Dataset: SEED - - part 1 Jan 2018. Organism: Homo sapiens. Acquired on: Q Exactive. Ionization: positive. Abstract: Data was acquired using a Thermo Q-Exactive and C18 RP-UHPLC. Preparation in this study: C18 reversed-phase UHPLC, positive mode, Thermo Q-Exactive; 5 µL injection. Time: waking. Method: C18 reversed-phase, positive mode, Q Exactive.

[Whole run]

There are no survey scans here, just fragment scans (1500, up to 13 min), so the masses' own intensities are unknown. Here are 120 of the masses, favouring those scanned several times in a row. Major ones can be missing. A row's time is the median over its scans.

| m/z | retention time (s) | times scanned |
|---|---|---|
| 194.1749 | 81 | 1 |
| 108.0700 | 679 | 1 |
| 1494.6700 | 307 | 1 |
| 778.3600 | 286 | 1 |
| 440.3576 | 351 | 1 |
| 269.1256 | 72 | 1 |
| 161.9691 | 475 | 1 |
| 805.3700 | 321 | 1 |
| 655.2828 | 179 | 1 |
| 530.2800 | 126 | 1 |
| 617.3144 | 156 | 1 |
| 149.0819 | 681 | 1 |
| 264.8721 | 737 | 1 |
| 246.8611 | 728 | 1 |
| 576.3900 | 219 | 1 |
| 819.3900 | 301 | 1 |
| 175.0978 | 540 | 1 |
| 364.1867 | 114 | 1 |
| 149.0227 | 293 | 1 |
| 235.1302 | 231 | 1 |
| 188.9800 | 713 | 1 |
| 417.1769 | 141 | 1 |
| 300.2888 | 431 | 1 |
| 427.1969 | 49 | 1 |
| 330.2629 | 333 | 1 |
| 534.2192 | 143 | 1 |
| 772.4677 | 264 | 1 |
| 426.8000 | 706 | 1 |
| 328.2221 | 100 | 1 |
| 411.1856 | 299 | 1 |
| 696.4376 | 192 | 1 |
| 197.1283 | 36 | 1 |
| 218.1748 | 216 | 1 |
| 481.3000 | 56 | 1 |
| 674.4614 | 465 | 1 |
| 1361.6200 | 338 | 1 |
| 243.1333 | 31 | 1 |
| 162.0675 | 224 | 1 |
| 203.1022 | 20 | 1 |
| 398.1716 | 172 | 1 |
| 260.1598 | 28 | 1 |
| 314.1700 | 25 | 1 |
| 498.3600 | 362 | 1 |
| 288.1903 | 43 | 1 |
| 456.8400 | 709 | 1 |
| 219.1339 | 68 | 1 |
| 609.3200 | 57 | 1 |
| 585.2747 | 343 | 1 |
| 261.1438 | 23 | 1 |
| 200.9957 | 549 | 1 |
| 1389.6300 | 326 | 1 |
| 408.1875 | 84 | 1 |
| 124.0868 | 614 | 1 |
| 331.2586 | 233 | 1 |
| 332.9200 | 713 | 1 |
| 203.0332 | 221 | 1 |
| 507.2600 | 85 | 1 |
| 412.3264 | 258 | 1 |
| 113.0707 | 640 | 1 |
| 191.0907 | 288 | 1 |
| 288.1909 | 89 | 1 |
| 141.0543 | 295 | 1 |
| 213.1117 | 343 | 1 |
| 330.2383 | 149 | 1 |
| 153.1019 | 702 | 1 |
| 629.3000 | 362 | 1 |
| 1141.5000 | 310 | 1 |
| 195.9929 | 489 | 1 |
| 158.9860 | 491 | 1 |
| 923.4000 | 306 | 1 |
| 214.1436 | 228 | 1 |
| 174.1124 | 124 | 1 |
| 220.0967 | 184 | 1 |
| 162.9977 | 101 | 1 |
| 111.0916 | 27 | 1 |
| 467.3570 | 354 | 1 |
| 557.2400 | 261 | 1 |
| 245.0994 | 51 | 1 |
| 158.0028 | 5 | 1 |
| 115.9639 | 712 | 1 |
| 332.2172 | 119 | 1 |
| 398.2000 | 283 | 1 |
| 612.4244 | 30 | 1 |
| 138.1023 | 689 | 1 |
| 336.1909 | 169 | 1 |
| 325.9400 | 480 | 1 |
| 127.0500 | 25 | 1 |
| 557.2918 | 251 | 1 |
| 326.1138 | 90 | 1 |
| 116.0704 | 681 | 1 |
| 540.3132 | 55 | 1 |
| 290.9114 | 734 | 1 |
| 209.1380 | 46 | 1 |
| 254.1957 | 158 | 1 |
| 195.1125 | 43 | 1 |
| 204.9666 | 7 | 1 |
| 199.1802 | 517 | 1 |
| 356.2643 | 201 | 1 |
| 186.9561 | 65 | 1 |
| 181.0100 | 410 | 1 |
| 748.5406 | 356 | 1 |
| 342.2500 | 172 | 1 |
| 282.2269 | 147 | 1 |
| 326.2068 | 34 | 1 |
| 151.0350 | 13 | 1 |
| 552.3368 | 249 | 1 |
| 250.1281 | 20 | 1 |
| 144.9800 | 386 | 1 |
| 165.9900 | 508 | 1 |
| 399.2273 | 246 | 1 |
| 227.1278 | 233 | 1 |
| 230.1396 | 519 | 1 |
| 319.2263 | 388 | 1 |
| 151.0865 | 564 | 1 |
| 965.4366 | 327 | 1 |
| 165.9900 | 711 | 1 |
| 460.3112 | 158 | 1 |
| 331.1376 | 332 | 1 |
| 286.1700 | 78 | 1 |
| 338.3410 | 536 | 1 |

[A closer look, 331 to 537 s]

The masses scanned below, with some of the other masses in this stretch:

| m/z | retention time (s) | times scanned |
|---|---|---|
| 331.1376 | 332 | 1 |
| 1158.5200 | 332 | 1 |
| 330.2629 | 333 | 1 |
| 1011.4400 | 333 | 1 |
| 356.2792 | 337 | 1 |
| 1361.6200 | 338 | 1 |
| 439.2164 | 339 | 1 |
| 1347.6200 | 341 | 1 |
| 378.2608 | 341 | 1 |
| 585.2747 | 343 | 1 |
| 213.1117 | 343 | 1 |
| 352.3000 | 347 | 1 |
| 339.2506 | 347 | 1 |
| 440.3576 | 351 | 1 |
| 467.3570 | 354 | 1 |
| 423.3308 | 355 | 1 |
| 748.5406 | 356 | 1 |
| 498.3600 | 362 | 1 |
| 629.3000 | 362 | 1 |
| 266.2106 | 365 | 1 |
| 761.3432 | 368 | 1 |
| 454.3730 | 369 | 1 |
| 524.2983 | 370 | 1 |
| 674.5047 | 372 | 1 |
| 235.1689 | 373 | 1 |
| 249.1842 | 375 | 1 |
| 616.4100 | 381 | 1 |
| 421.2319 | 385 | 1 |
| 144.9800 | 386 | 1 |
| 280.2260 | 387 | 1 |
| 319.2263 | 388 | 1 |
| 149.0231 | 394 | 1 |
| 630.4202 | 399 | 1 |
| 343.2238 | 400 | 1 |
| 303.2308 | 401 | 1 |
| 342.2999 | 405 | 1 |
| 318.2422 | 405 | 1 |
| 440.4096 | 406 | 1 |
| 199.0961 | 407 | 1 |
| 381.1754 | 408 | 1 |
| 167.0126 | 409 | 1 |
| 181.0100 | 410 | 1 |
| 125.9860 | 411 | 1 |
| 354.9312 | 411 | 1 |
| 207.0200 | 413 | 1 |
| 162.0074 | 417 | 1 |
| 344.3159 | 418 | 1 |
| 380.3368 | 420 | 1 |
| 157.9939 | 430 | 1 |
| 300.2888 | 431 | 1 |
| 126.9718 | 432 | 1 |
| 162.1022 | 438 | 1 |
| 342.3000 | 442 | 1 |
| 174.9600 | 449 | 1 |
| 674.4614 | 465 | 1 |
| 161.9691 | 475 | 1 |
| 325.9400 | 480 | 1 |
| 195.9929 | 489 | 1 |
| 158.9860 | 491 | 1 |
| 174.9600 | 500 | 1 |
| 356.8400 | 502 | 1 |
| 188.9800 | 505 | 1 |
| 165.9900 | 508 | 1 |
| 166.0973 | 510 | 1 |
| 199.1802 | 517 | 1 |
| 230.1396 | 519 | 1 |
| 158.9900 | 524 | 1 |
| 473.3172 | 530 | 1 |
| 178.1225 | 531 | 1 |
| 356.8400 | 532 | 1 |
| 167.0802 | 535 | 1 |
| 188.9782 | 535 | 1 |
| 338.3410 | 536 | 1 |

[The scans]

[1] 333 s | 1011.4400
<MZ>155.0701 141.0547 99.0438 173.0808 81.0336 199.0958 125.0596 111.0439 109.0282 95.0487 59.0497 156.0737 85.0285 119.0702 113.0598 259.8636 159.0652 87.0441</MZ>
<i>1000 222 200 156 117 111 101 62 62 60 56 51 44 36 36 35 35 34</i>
Fragments with one fitting formula: 173.0808 C8H13O4+, 155.0701 C8H11O3+, 141.0547 C7H9O3+, 125.0596 C7H9O2+, 111.0439 C6H7O2+, 109.0282 C6H5O2+, 99.0438 C5H7O2+, 81.0336 C5H5O+, 59.0497 C3H7O+. No formula scored well. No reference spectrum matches.

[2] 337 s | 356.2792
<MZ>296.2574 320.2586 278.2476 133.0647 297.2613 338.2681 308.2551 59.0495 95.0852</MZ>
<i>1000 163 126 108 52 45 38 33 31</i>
C20H38NO4+; most likely C20H37NO4 as [M+H]+. No structure assigned. Estimated probability 0.70.
Peak formulas, by exact mass: 338.2681 C20H36NO3+ loss of H2O; 320.2586 C20H34NO2+ loss of 2 H2O; 296.2574 C18H34NO2+ loss of C2H4O2; 278.2476 C18H32NO+ loss of C2H6O3; 133.0647 C9H9O+

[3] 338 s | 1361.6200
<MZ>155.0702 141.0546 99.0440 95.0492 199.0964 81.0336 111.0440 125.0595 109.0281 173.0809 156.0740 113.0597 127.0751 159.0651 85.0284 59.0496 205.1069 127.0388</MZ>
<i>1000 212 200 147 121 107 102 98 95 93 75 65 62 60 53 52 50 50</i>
Fragments with one fitting formula: 173.0809 C8H13O4+, 159.0651 C7H11O4+, 155.0702 C8H11O3+, 141.0546 C7H9O3+, 127.0751 C7H11O2+, 125.0595 C7H9O2+, 113.0597 C6H9O2+, 111.0440 C6H7O2+, 109.0281 C6H5O2+, 99.0440 C5H7O2+, 95.0492 C6H7O+, 85.0284 C4H5O2+, 81.0336 C5H5O+, 59.0496 C3H7O+. No formula scored well. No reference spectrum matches.

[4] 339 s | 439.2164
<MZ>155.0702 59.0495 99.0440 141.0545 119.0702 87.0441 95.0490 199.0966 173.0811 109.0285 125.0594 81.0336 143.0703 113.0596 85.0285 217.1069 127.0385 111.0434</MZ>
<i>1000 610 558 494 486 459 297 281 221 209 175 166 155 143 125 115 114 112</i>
Best ion formula, uncertain: C19H35O11+. Estimated probability 0.81.
Peak formulas, by exact mass: 217.1069 C10H17O5+; 199.0966 C10H15O4+; 173.0811 C8H13O4+; 155.0702 C8H11O3+; 143.0703 C7H11O3+; 141.0545 C7H9O3+; 127.0385 C6H7O3+; 125.0594 C7H9O2+; 119.0702 C5H11O3+; 113.0596 C6H9O2+; 111.0434 C6H7O2+; 109.0285 C6H5O2+; 99.0440 C5H7O2+; 95.0490 C6H7O+; 87.0441 C4H7O2+; 85.0285 C4H5O2+; 81.0336 C5H5O+; 59.0495 C3H7O+

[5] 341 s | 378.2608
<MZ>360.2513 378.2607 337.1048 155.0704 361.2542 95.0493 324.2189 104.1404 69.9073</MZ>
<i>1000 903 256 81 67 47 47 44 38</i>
Appears at about the same time as scan 2, and together they fit one molecule, C20H37NO4, as [M+H]+ there and [M+Na]+ here. That would make the ion C20H37NNaO4+.
Peak formulas, by exact mass: 378.2607 precursor; 360.2513 C20H35NNaO3+ loss of H2O; 155.0704 C8H11O3+; 95.0493 C6H7O+

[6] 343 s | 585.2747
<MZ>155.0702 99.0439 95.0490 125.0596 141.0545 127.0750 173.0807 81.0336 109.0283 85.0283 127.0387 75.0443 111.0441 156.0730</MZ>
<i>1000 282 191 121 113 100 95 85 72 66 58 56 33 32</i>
Best ion formula, uncertain: C25H45O15+. Estimated probability 0.77.
Peak formulas, by exact mass: 173.0807 C8H13O4+; 155.0702 C8H11O3+; 141.0545 C7H9O3+; 127.0750 C7H11O2+; 127.0387 C6H7O3+; 125.0596 C7H9O2+; 109.0283 C6H5O2+; 99.0439 C5H7O2+; 95.0490 C6H7O+; 85.0283 C4H5O2+; 81.0336 C5H5O+; 75.0443 C3H7O2+

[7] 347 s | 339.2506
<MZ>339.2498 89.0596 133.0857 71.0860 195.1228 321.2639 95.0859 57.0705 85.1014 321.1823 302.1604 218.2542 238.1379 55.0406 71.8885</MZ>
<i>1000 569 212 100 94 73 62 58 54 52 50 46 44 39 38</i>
C18H36NaO4+; most likely C18H36O4 as [M+Na]+. No structure assigned. Estimated probability 0.96.
Peak formulas, by exact mass: 339.2498 precursor; 95.0859 C7H11+; 85.1014 C6H13+; 71.0860 C5H11+; 57.0705 C4H9+

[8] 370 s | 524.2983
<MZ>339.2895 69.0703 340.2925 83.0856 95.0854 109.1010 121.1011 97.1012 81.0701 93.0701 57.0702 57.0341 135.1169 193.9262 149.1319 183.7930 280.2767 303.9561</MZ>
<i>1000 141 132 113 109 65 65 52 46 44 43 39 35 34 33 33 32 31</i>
Composition C24H47NO9P+; not identified further. Estimated probability 1.00.
Peak formulas, by exact mass: 339.2895 C21H39O3+; 121.1011 C9H13+; 109.1010 C8H13+; 97.1012 C7H13+; 95.0854 C7H11+; 93.0701 C7H9+; 83.0856 C6H11+; 81.0701 C6H9+; 69.0703 C5H9+; 57.0702 C4H9+

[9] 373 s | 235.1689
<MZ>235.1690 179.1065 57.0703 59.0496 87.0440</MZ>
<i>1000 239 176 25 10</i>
Composition C15H23O2+; not identified further. Estimated probability 1.00.
Peak formulas, by exact mass: 235.1690 precursor; 179.1065 C11H15O2+ loss of C4H8; 87.0440 C4H7O2+; 59.0496 C3H7O+; 57.0703 C4H9+

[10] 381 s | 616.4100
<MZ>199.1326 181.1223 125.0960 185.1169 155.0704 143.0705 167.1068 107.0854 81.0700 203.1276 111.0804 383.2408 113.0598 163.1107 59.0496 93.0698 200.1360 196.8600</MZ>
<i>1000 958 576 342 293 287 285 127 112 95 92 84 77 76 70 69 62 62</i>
Fragments with one fitting formula: 167.1068 C10H15O2+, 155.0704 C8H11O3+, 143.0705 C7H11O3+, 125.0960 C8H13O+, 113.0598 C6H9O2+, 111.0804 C7H11O+, 107.0854 C8H11+, 93.0698 C7H9+, 81.0700 C6H9+, 59.0496 C3H7O+. Formula candidates: C38H54N3O4+ 0.27. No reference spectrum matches.

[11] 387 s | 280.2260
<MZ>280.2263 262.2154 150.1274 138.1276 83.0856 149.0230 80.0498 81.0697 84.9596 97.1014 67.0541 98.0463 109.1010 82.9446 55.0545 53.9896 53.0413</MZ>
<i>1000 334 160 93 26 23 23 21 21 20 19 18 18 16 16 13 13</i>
Composition C17H30NO2+; not identified further. Estimated probability 0.97.
Peak formulas, by exact mass: 280.2263 precursor; 262.2154 C17H28NO+ loss of H2O; 150.1274 C10H16N+; 138.1276 C9H16N+; 109.1010 C8H13+; 97.1014 C7H13+; 83.0856 C6H11+; 81.0697 C6H9+; 80.0498 C5H6N+; 67.0541 C5H7+; 55.0545 C4H7+

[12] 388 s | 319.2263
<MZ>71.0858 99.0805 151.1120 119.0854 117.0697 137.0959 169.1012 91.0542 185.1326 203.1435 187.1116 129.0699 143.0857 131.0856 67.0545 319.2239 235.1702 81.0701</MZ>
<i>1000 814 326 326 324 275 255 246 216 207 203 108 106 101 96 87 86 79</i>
Composition C20H31O3+; not identified further. Estimated probability 1.00.
Peak formulas, by exact mass: 319.2239 precursor; 203.1435 C14H19O+; 187.1116 C13H15O+; 185.1326 C14H17+; 169.1012 C13H13+; 151.1120 C10H15O+; 143.0857 C11H11+; 137.0959 C9H13O+; 131.0856 C10H11+; 129.0699 C10H9+; 119.0854 C9H11+; 117.0697 C9H9+; 99.0805 C6H11O+; 91.0542 C7H7+; 81.0701 C6H9+; 71.0858 C5H11+; 67.0545 C5H7+

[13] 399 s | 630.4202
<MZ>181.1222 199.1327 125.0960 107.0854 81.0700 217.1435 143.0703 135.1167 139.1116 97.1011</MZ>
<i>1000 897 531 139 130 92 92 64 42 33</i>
Best ion formula, uncertain: C33H60NO10+. Estimated probability 0.55.
Peak formulas, by exact mass: 217.1435 C11H21O4+; 199.1327 C11H19O3+; 181.1222 C11H17O2+; 143.0703 C7H11O3+; 139.1116 C9H15O+; 135.1167 C10H15+; 125.0960 C8H13O+; 107.0854 C8H11+; 81.0700 C6H9+

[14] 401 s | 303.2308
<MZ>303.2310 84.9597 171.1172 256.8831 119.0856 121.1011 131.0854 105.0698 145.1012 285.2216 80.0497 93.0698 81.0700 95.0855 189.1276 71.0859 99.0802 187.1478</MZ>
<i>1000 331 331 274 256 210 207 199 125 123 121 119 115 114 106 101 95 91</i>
Composition C20H31O2+; not identified further. Estimated probability 0.99.
Peak formulas, by exact mass: 303.2310 precursor; 285.2216 C20H29O+ loss of H2O; 189.1276 C13H17O+; 187.1478 C14H19+; 171.1172 C13H15+; 145.1012 C11H13+; 131.0854 C10H11+; 121.1011 C9H13+; 119.0856 C9H11+; 105.0698 C8H9+; 99.0802 C6H11O+; 95.0855 C7H11+; 93.0698 C7H9+; 81.0700 C6H9+; 71.0859 C5H11+

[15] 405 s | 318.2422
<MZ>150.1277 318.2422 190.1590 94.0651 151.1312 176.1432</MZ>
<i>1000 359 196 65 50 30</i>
C20H32NO2+; most likely C20H31NO2 as [M+H]+. No structure assigned. Estimated probability 0.86.
Peak formulas, by exact mass: 318.2422 precursor; 190.1590 C13H20N+; 150.1277 C10H16N+; 94.0651 C6H8N+

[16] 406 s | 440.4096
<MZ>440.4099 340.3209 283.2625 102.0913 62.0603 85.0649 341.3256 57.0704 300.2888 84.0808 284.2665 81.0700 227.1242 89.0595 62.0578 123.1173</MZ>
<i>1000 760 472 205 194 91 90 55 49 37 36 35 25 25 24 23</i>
C27H54NO3+; most likely C27H53NO3 as [M+H]+. No structure assigned. Estimated probability 0.96. Class: Fatty Acyls.
Structure candidates for C27H53NO3 [M+H]+, most likely first: CCCCCCCCCCCCCCCC(=O)OCCN1C(C)(C)CC(O)CC1(C)C (in silico), p=0.20; none of these, p=0.80
Peak formulas, by exact mass: 440.4099 precursor; 340.3209 C21H42NO2+; 300.2888 C18H38NO2+; 283.2625 C18H35O2+; 102.0913 C5H12NO+; 85.0649 C5H9O+; 84.0808 C5H10N+; 81.0700 C6H9+; 62.0603 C2H8NO+; 57.0704 C4H9+

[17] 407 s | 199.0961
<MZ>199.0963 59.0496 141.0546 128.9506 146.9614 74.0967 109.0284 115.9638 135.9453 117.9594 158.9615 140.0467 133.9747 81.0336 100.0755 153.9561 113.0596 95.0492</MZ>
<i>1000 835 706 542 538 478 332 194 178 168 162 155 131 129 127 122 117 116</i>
Composition C10H15O4+; not identified further. This scan alone may not settle the call.

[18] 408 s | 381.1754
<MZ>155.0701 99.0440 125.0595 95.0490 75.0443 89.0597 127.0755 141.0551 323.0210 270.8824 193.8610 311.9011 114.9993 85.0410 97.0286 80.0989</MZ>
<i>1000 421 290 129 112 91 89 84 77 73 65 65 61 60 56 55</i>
C16H29O10+; most likely C16H28O10 as [M+H]+. No structure assigned. Estimated probability 0.86.
Peak formulas, by exact mass: 155.0701 C8H11O3+; 141.0551 C7H9O3+; 127.0755 C7H11O2+; 125.0595 C7H9O2+; 99.0440 C5H7O2+; 97.0286 C5H5O2+; 95.0490 C6H7O+; 89.0597 C4H9O2+; 75.0443 C3H7O2+

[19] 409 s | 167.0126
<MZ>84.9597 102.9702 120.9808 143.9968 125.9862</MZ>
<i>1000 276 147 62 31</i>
Reads as inorganic or metal-containing ion. Estimated probability 0.80.

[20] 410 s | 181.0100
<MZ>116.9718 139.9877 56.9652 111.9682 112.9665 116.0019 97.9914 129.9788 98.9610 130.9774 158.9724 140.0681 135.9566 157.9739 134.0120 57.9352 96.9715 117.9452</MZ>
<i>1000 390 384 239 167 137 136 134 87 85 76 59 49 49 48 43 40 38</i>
Reads as inorganic or metal-containing ion. Estimated probability 0.80.

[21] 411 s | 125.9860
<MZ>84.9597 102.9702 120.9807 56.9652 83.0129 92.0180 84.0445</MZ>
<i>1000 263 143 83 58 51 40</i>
Reads as calcium adduct ion (CaC3H4NO2+). Estimated probability 0.65.

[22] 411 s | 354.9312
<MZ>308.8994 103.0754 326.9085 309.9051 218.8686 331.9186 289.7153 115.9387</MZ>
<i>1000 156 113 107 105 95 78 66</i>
Reads as inorganic or metal-containing ion. Estimated probability 0.80.

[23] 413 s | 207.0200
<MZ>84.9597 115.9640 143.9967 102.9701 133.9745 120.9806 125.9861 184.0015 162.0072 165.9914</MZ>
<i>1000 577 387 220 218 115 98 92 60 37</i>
Reads as inorganic or metal-containing ion. Estimated probability 0.80.

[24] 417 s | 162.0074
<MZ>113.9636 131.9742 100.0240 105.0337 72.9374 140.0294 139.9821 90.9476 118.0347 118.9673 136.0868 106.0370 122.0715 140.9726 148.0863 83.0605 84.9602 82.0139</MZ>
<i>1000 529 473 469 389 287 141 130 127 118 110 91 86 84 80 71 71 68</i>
Reads as inorganic or metal-containing ion. This scan alone may not settle the call. Estimated probability 0.60.

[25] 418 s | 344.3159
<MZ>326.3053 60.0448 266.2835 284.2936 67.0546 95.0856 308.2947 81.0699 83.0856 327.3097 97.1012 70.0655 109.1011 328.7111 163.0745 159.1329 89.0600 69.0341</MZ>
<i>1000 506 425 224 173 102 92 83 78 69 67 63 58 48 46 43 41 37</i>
Lipid Cer 20:0;O2 (C20H41NO3, [M+H]+); chains and positions are not fixed. Estimated probability 0.92.
Peak formulas, by exact mass: 326.3053 C20H40NO2+ loss of H2O; 308.2947 C20H38NO+ loss of 2 H2O; 284.2936 C18H38NO+ loss of C2H4O2; 266.2835 C18H36N+ loss of C2H6O3; 109.1011 C8H13+; 97.1012 C7H13+; 95.0856 C7H11+; 83.0856 C6H11+; 81.0699 C6H9+; 70.0655 C4H8N+; 67.0546 C5H7+; 60.0448 C2H6NO+

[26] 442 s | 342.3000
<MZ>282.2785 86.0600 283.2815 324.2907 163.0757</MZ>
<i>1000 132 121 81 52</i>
C20H40NO3+; most likely C20H39NO3 as [M+H]+. No structure assigned. Estimated probability 0.84.
Peak formulas, by exact mass: 324.2907 C20H38NO2+ loss of H2O; 282.2785 C18H36NO+ loss of C2H4O2; 86.0600 C4H8NO+

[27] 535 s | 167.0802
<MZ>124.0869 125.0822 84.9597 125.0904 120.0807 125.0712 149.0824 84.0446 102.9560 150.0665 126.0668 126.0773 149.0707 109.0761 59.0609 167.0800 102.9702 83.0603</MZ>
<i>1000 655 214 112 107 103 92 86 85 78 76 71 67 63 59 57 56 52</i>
Fragments with one fitting formula: 125.0822 C5H9N4+, 125.0712 C6H9N2O+, 120.0807 C8H10N+, 109.0761 C6H9N2+, 84.0446 C4H6NO+, 83.0603 C4H7N2+, 59.0609 C2H7N2+. No formula scored well. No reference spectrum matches.

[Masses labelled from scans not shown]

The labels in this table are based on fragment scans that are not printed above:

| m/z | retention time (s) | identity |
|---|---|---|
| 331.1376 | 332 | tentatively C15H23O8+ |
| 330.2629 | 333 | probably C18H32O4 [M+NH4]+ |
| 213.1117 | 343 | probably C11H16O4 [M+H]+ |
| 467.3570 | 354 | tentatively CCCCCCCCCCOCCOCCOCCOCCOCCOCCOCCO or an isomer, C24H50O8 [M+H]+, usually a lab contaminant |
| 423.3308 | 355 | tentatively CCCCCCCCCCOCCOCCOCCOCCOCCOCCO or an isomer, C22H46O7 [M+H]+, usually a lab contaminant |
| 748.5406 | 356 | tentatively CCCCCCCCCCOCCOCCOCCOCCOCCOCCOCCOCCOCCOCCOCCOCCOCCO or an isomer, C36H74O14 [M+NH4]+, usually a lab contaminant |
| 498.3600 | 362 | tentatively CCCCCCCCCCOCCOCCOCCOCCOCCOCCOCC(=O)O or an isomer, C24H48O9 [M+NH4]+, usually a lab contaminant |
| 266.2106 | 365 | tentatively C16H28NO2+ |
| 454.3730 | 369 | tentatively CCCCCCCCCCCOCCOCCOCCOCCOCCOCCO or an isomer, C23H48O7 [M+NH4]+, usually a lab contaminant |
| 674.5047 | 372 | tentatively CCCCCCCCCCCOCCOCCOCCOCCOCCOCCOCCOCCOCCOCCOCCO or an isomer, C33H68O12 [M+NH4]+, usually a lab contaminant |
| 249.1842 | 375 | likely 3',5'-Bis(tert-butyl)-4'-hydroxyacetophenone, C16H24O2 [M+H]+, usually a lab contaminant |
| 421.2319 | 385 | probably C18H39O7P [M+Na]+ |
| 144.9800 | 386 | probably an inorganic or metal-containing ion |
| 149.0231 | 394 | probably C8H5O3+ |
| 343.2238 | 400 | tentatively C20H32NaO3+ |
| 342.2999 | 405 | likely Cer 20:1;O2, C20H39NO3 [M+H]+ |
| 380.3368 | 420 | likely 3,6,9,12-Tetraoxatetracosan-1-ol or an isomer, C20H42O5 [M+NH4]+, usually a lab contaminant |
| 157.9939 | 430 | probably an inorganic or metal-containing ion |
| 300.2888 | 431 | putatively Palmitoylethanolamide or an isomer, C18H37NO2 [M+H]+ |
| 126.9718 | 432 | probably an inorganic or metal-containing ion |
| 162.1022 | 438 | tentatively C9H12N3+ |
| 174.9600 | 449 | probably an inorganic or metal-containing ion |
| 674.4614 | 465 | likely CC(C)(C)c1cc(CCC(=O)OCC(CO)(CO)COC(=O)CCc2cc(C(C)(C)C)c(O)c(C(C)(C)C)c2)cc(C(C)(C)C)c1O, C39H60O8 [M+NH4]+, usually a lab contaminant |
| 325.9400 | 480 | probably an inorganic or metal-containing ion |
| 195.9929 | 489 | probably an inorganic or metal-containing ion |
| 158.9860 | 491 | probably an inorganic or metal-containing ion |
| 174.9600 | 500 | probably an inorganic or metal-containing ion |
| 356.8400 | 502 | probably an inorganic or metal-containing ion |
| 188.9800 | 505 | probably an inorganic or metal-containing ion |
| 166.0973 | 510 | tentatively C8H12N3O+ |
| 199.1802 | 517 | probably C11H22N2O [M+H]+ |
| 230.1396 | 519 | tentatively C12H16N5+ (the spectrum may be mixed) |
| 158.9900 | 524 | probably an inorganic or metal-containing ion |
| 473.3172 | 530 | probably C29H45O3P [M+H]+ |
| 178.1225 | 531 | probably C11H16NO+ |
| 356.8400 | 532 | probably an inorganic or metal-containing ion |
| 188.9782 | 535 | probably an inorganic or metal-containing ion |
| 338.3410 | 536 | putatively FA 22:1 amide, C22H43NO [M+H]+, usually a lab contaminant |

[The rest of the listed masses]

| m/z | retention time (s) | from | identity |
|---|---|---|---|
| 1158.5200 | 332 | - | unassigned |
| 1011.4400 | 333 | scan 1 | unassigned |
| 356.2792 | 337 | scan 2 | probably C20H37NO4 [M+H]+ |
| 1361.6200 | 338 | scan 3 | unassigned |
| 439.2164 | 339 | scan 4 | tentatively C19H35O11+ |
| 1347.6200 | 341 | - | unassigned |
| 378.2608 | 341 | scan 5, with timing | probably [M+Na]+ of the molecule that gives 356.2792 (C20H37NO4) |
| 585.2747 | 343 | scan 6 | tentatively C25H45O15+ |
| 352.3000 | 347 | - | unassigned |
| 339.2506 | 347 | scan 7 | probably C18H36O4 [M+Na]+ |
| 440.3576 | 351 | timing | probably [M+NH4]+ of the molecule that gives 423.3308 (tentatively CCCCCCCCCCOCCOCCOCCOCCOCCOCCO or an isomer), usually a lab contaminant |
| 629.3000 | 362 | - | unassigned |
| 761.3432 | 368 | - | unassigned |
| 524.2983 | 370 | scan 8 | C24H47NO9P+ |
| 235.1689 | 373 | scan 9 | C15H23O2+ |
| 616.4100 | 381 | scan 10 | unassigned |
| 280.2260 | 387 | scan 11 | C17H30NO2+ |
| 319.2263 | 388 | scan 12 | C20H31O3+ |
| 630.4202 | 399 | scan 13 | tentatively C33H60NO10+ |
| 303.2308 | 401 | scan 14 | C20H31O2+ |
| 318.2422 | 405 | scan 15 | probably C20H31NO2 [M+H]+ |
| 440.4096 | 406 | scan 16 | probably C27H53NO3 [M+H]+ |
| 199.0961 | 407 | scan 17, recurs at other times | probably C10H15O4+ (perhaps background, or a peak's tail) |
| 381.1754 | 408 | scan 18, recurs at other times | probably C16H28O10 [M+H]+ (perhaps background, or a peak's tail) |
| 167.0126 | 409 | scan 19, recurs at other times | probably an inorganic or metal-containing ion (perhaps background, or a peak's tail) |
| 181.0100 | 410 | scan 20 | probably an inorganic or metal-containing ion |
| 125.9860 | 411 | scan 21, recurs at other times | probably a calcium adduct ion (perhaps background, or a peak's tail) |
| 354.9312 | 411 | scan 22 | probably an inorganic or metal-containing ion |
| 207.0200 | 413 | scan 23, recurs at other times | probably an inorganic or metal-containing ion (perhaps background, or a peak's tail) |
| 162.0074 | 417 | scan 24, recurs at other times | probably an inorganic or metal-containing ion (perhaps background, or a peak's tail) |
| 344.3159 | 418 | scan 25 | Cer 20:0;O2, C20H41NO3 [M+H]+ |
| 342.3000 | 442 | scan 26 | probably C20H39NO3 [M+H]+ |
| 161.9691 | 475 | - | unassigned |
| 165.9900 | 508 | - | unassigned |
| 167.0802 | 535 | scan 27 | unassigned |

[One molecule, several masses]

- At 337 s, 2 masses probably come from one molecule, C20H37NO4: 356.2792 [M+H]+ and 378.2608 [M+Na]+.
- At 355 s, 2 masses probably come from one molecule, tentatively CCCCCCCCCCOCCOCCOCCOCCOCCOCCO or an isomer (C22H46O7), usually a lab contaminant: 423.3308 [M+H]+ and 440.3576 [M+NH4]+.